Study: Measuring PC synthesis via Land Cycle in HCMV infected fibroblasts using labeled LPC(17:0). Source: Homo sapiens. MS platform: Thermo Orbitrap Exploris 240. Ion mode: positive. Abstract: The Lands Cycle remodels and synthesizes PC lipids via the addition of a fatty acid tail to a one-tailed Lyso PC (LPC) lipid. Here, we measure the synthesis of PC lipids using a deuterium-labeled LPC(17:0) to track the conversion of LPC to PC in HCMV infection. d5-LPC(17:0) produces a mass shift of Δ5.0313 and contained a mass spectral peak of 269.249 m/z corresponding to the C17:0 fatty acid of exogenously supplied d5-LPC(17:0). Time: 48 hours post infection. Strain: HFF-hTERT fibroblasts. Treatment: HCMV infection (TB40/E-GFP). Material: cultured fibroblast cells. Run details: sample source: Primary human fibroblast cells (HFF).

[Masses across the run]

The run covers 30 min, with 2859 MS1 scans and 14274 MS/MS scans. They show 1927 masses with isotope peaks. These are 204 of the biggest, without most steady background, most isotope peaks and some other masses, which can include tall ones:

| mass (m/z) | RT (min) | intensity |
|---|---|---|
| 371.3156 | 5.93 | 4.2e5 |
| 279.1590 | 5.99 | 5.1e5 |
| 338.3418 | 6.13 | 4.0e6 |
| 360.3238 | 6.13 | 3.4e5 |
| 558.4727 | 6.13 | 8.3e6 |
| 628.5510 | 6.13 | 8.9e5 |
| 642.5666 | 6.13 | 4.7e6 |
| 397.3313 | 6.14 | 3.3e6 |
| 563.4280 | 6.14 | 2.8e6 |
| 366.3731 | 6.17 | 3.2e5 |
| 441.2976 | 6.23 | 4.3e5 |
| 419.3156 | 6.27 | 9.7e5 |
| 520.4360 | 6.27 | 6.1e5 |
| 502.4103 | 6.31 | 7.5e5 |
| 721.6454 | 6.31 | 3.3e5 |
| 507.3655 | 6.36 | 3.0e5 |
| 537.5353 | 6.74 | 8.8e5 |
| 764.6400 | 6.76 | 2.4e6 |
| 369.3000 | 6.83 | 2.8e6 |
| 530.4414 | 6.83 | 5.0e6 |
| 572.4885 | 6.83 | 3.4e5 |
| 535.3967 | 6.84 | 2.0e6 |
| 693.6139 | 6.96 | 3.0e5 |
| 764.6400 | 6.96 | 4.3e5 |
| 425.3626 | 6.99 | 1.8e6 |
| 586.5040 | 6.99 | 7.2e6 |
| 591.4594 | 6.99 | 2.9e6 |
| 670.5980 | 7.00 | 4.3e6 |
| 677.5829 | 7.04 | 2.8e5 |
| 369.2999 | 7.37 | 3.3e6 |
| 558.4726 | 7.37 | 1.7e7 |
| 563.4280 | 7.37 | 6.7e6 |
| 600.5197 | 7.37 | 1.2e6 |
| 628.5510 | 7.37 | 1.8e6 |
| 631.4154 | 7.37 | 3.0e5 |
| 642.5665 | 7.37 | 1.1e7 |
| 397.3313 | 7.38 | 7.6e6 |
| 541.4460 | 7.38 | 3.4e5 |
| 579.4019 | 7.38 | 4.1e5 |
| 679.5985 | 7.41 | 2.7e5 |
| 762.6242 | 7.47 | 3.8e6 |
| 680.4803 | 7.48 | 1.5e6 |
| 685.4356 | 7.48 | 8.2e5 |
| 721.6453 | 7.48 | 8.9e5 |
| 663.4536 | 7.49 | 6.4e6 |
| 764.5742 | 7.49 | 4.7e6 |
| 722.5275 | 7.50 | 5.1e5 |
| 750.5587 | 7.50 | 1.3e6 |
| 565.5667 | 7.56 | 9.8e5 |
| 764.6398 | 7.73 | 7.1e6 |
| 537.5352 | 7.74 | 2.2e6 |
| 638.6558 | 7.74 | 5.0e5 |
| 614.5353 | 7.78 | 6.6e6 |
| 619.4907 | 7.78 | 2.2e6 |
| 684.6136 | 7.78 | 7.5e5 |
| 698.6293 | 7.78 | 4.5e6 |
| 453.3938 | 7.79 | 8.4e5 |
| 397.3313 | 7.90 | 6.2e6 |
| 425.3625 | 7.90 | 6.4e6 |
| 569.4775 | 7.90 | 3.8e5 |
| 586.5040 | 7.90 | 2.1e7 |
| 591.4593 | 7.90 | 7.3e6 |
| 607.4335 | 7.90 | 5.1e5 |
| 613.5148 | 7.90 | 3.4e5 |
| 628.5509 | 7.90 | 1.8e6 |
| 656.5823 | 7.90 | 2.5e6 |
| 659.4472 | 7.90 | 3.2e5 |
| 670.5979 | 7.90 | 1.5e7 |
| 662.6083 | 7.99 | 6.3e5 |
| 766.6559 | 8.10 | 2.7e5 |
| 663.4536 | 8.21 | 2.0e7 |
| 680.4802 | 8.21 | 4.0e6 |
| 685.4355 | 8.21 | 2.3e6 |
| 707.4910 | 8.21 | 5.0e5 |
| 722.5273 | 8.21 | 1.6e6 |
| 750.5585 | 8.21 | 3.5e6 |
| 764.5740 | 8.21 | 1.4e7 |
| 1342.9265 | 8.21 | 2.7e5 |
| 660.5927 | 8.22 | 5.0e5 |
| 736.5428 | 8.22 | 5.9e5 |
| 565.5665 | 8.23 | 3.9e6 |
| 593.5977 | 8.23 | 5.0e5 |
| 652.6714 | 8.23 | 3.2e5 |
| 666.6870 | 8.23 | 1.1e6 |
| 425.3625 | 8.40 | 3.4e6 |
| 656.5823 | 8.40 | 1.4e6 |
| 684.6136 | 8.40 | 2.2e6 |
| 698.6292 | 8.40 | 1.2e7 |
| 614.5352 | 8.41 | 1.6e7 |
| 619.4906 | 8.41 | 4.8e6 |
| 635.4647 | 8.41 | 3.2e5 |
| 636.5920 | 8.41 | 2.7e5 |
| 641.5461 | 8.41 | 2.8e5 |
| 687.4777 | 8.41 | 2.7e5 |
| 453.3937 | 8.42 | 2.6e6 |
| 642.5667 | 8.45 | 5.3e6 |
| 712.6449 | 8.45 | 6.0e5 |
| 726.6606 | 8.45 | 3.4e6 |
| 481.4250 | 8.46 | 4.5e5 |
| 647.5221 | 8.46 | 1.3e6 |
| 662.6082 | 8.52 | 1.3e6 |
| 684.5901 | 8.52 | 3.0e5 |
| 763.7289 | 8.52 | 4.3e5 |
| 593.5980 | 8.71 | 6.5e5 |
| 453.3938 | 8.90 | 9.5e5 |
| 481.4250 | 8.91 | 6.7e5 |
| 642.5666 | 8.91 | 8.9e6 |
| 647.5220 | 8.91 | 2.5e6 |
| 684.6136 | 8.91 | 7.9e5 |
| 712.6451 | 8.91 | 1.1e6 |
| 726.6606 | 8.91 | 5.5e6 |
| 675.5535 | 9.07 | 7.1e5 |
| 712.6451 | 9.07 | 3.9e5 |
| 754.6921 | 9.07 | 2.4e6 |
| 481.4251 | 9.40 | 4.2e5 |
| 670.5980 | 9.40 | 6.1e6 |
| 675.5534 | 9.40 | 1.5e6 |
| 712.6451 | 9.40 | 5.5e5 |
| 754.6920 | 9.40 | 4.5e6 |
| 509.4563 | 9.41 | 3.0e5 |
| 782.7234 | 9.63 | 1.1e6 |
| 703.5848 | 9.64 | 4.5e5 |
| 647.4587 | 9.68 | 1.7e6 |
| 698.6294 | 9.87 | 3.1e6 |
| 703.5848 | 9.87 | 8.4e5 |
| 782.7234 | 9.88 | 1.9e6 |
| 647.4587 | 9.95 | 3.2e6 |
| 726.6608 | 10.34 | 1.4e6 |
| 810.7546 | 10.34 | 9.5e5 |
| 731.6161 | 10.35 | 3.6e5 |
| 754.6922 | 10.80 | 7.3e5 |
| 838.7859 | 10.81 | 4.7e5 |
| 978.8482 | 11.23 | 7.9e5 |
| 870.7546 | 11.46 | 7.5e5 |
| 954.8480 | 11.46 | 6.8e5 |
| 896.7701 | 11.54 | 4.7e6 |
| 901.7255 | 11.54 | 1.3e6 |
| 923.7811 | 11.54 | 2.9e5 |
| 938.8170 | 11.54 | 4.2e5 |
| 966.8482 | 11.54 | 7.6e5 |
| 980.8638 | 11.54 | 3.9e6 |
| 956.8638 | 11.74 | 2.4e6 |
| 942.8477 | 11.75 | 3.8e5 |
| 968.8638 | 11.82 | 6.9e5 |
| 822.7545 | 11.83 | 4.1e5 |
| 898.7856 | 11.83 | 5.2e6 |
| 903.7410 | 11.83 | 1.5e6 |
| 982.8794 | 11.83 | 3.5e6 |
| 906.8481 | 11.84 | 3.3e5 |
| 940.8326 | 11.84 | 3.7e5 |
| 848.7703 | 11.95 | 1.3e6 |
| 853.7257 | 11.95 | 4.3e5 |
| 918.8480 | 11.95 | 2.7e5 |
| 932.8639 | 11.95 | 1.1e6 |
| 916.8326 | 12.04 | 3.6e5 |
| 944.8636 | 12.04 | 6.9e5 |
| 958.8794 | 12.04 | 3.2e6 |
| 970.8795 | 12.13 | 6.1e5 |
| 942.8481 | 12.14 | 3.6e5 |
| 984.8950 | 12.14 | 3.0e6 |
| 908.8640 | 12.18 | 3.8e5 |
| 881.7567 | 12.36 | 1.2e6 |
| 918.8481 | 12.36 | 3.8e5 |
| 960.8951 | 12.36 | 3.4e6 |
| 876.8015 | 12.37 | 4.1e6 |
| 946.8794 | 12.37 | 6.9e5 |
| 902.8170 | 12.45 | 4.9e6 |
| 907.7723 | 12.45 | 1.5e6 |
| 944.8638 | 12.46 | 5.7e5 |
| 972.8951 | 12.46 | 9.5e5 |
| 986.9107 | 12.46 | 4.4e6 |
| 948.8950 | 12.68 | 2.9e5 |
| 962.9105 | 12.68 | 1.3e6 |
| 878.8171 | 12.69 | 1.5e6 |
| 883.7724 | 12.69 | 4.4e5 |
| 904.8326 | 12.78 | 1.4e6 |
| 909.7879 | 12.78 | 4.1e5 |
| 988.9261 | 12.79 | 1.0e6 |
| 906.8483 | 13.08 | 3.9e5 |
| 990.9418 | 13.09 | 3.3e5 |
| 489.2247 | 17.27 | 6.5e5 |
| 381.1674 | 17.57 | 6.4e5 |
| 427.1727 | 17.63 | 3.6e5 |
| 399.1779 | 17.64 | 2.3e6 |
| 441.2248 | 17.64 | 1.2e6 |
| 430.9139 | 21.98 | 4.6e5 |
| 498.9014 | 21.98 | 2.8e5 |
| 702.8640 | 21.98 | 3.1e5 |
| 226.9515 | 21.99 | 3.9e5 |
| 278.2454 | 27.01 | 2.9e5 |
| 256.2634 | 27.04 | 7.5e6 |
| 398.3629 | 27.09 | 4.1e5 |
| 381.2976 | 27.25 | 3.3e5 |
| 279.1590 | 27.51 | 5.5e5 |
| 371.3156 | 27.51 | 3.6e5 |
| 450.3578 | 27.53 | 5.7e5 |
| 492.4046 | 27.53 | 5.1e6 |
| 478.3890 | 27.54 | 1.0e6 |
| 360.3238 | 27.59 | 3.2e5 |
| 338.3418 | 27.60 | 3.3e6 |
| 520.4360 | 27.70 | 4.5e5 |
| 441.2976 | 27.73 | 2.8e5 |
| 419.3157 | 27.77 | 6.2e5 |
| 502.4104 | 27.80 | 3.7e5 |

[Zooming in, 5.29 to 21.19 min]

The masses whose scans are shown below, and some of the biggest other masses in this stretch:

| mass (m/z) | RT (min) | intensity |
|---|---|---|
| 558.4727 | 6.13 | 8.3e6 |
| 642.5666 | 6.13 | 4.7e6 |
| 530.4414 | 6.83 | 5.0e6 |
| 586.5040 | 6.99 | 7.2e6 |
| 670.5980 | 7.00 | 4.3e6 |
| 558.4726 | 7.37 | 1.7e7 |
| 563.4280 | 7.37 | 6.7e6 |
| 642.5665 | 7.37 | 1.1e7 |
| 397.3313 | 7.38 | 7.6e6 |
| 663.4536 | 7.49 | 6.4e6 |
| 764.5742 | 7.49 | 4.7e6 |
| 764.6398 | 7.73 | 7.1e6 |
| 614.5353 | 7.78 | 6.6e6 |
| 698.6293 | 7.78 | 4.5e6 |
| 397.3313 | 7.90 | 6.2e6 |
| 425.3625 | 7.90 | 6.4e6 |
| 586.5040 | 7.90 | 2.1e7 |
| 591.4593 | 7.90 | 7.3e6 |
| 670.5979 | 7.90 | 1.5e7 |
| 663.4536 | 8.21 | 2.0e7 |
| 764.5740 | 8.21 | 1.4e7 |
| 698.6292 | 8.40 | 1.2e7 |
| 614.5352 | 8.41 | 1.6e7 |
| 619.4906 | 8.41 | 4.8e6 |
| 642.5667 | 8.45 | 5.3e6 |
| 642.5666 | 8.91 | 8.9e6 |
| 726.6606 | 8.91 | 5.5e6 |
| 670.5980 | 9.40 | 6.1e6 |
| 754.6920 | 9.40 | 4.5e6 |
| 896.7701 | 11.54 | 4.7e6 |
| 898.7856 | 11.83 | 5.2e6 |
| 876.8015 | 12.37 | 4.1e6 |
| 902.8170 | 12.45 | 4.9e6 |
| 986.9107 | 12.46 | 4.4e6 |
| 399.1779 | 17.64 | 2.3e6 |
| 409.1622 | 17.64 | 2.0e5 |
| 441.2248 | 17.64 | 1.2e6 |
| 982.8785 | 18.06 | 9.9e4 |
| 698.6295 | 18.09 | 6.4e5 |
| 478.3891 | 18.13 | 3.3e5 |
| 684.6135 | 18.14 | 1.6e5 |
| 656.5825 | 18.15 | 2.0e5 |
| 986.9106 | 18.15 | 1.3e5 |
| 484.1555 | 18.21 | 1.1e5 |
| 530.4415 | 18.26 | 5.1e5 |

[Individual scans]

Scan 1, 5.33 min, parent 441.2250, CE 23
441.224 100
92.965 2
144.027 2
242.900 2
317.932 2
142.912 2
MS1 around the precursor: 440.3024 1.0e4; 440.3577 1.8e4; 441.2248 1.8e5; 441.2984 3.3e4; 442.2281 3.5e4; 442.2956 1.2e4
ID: Ion formula probably C24H34NaO6+. This ion alone may not settle the call.

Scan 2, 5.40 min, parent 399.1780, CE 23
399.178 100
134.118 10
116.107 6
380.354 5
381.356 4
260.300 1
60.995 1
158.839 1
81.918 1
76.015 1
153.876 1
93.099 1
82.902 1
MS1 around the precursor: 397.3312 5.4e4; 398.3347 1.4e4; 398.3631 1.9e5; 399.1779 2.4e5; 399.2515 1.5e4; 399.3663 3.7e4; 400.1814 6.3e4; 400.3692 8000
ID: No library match. Formula: undetermined.

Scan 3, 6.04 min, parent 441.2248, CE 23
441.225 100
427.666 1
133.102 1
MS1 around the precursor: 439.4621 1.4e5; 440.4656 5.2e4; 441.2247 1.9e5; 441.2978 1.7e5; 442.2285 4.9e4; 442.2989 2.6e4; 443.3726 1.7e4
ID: Ion formula probably C24H34NaO6+. A better scan would help confirm this.

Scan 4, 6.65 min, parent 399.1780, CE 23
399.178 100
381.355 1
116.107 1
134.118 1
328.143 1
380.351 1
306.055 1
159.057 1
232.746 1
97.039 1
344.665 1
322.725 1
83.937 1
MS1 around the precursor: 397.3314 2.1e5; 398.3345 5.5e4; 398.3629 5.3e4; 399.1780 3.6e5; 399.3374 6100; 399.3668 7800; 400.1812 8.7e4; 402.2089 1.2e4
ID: Ion formula probably C21H28NaO6+. This ion alone may not settle the call.

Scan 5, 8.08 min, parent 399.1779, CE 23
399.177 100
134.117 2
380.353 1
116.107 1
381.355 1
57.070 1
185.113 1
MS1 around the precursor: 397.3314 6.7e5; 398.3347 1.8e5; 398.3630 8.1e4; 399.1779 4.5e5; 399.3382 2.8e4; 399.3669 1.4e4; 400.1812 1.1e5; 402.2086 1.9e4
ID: Ion formula probably C21H28NaO6+. This ion alone may not settle the call.

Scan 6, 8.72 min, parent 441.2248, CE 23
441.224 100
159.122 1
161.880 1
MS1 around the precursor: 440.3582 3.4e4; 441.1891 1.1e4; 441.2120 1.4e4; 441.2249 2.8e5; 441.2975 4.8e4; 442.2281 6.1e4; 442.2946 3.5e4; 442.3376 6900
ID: Ion formula probably C24H34NaO6+. This ion alone may not settle the call.

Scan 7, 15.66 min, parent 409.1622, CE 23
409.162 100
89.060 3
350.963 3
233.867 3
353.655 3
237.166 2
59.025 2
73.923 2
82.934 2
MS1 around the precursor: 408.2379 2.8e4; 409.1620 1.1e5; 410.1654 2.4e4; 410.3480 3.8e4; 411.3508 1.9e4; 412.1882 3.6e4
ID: Ion formula probably C22H26NaO6+. This ion alone may not settle the call.

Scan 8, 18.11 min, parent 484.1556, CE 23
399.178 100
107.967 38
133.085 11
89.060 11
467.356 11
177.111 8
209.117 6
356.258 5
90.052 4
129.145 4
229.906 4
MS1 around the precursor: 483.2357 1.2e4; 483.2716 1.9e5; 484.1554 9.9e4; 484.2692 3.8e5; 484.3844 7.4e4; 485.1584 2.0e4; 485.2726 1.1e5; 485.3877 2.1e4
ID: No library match. Formula: undetermined. The spectrum may be mixed.

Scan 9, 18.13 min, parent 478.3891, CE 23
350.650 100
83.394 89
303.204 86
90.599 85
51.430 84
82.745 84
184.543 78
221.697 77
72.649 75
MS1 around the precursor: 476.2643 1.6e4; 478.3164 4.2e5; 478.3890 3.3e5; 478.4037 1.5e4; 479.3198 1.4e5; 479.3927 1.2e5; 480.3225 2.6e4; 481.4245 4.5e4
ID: Ion formula probably C29H52NO4+. A better scan would help confirm this. Some main peaks are unassigned, so the spectrum may be mixed. The spectrum may be mixed.

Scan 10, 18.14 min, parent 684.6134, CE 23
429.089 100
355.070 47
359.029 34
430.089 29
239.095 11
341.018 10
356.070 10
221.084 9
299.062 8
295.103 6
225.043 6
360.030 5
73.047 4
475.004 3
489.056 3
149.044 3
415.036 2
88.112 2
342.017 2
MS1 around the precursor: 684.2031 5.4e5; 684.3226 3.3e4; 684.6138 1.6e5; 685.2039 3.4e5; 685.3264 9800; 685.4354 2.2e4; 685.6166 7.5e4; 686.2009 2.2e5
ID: Likely siloxane background ion. (p = 0.95) The spectrum may be mixed.

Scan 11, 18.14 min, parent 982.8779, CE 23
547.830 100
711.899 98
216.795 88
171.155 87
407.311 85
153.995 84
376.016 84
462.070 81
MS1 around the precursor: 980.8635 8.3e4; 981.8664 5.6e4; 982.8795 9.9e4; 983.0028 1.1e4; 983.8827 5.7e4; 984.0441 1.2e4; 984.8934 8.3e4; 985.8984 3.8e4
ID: Ion formula probably C63H116NO6+. A better scan would help confirm this. Some main peaks are unassigned, so the spectrum may be mixed.

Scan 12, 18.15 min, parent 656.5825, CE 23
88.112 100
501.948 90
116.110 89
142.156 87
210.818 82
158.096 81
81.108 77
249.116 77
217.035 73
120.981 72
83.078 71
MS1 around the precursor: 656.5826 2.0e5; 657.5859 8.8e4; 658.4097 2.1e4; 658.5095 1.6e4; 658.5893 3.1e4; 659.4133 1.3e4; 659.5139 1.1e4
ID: Ion formula probably C39H78NO6+. Some main peaks are unassigned, so the spectrum may be mixed.

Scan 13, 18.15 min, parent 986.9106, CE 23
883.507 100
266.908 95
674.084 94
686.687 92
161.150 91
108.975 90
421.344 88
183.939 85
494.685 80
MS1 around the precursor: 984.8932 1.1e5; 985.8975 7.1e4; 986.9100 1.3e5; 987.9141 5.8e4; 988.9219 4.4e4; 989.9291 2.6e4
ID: Ion formula probably C63H120NO6+. Some main peaks are unassigned, so the spectrum may be mixed.

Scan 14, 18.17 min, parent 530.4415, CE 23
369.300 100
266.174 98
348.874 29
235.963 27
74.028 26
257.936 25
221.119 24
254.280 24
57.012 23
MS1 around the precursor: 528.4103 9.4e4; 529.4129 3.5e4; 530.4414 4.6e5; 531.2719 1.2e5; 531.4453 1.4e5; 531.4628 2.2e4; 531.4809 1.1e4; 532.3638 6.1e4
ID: Ion formula probably C30H60NO6+. A better scan would help confirm this. (p = 0.81).
Peak formulas, by exact mass: m/z 369.300 C22H41O4+ (loss of C8H19NO2); m/z 266.174 C15H24NO3+

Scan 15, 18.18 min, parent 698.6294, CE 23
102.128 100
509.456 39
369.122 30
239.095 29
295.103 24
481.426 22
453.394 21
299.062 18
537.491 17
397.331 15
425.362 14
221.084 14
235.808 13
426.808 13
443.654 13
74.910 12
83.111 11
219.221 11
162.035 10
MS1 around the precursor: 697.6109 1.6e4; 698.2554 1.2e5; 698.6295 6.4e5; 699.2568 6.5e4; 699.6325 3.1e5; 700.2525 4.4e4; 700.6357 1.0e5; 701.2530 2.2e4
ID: Composition C42H84NO6+; not identified further. A better scan would help confirm this. (p = 0.94).
Peak formulas, by exact mass: m/z 509.456 C32H61O4+ (loss of C10H23NO2); m/z 481.426 C30H57O4+; m/z 453.394 C28H53O4+; m/z 425.362 C26H49O4+; m/z 397.331 C24H45O4+

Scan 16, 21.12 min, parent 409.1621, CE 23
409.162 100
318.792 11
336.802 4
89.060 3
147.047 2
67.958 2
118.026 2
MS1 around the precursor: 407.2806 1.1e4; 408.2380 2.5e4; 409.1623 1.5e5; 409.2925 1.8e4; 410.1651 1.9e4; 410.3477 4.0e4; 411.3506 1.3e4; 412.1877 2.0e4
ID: Ion formula probably C22H26NaO6+. This ion alone may not settle the call.

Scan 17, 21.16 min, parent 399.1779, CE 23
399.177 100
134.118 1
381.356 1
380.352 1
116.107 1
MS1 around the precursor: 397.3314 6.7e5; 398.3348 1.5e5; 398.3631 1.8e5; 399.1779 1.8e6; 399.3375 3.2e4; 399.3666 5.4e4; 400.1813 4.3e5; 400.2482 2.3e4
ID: Ion formula probably C21H28NaO6+. This ion alone may not settle the call.

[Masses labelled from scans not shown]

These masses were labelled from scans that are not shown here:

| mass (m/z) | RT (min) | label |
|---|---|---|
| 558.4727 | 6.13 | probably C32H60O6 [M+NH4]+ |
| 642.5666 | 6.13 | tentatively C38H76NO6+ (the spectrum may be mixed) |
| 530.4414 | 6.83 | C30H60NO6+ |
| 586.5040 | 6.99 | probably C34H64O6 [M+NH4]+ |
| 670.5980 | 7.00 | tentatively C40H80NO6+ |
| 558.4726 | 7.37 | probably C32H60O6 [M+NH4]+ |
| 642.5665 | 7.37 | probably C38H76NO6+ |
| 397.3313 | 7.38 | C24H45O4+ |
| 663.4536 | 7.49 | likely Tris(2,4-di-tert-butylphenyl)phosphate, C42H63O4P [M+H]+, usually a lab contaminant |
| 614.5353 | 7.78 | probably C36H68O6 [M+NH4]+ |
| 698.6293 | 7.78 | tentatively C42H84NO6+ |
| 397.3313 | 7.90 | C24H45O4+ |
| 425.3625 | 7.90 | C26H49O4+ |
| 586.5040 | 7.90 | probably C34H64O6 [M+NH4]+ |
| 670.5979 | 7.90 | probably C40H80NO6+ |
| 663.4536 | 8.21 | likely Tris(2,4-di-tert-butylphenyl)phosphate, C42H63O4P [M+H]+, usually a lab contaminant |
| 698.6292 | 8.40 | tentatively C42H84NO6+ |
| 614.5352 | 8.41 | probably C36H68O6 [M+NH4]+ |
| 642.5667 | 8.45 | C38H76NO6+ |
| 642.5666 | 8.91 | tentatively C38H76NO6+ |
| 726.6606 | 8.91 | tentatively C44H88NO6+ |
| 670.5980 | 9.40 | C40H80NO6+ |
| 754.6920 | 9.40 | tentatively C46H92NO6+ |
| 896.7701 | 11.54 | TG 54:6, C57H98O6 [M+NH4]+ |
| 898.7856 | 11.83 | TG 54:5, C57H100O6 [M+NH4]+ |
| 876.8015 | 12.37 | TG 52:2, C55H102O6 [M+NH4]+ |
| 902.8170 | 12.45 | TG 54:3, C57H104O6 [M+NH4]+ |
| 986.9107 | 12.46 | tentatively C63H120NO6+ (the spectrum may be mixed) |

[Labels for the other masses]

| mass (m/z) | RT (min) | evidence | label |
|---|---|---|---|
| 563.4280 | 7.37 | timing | probably [M+Na]+ of the molecule that gives 558.4726 (C32H60O6) |
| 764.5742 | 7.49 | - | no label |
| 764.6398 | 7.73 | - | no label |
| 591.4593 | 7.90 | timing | probably [M+Na]+ of the molecule that gives 586.5040 (C34H64O6) |
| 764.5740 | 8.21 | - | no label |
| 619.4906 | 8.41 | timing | probably [M+Na]+ of the molecule that gives 614.5352 (C36H68O6) |
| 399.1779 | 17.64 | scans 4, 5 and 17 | tentatively C21H28NaO6+ |
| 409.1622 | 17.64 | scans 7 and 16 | tentatively C22H26NaO6+ |
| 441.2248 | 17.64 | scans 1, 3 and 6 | tentatively C24H34NaO6+ |
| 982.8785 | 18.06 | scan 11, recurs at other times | tentatively C63H116NO6+ (the spectrum may be mixed) (perhaps background, or a peak's tail) |
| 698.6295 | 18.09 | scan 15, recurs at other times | probably C42H84NO6+ (perhaps background, or a peak's tail) |
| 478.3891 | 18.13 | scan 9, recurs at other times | tentatively C29H52NO4+ (the spectrum may be mixed) (perhaps background, or a peak's tail) |
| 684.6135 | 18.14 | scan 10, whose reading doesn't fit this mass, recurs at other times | no label (perhaps background, or a peak's tail) |
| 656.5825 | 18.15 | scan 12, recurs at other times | tentatively C39H78NO6+ (the spectrum may be mixed) (perhaps background, or a peak's tail) |
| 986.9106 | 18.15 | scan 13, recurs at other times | tentatively C63H120NO6+ (the spectrum may be mixed) (perhaps background, or a peak's tail) |
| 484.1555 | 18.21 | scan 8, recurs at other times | no label (perhaps background, or a peak's tail) |
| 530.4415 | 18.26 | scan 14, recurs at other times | tentatively C30H60NO6+ (perhaps background, or a peak's tail) |

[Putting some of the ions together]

- At 7.37 min, 2 masses probably come from one molecule, C32H60O6: 558.4726 [M+NH4]+ and 563.4280 [M+Na]+.
- At 7.90 min, 2 masses probably come from one molecule, C34H64O6: 586.5040 [M+NH4]+ and 591.4593 [M+Na]+.
- At 8.41 min, 2 masses probably come from one molecule, C36H68O6: 614.5352 [M+NH4]+ and 619.4906 [M+Na]+.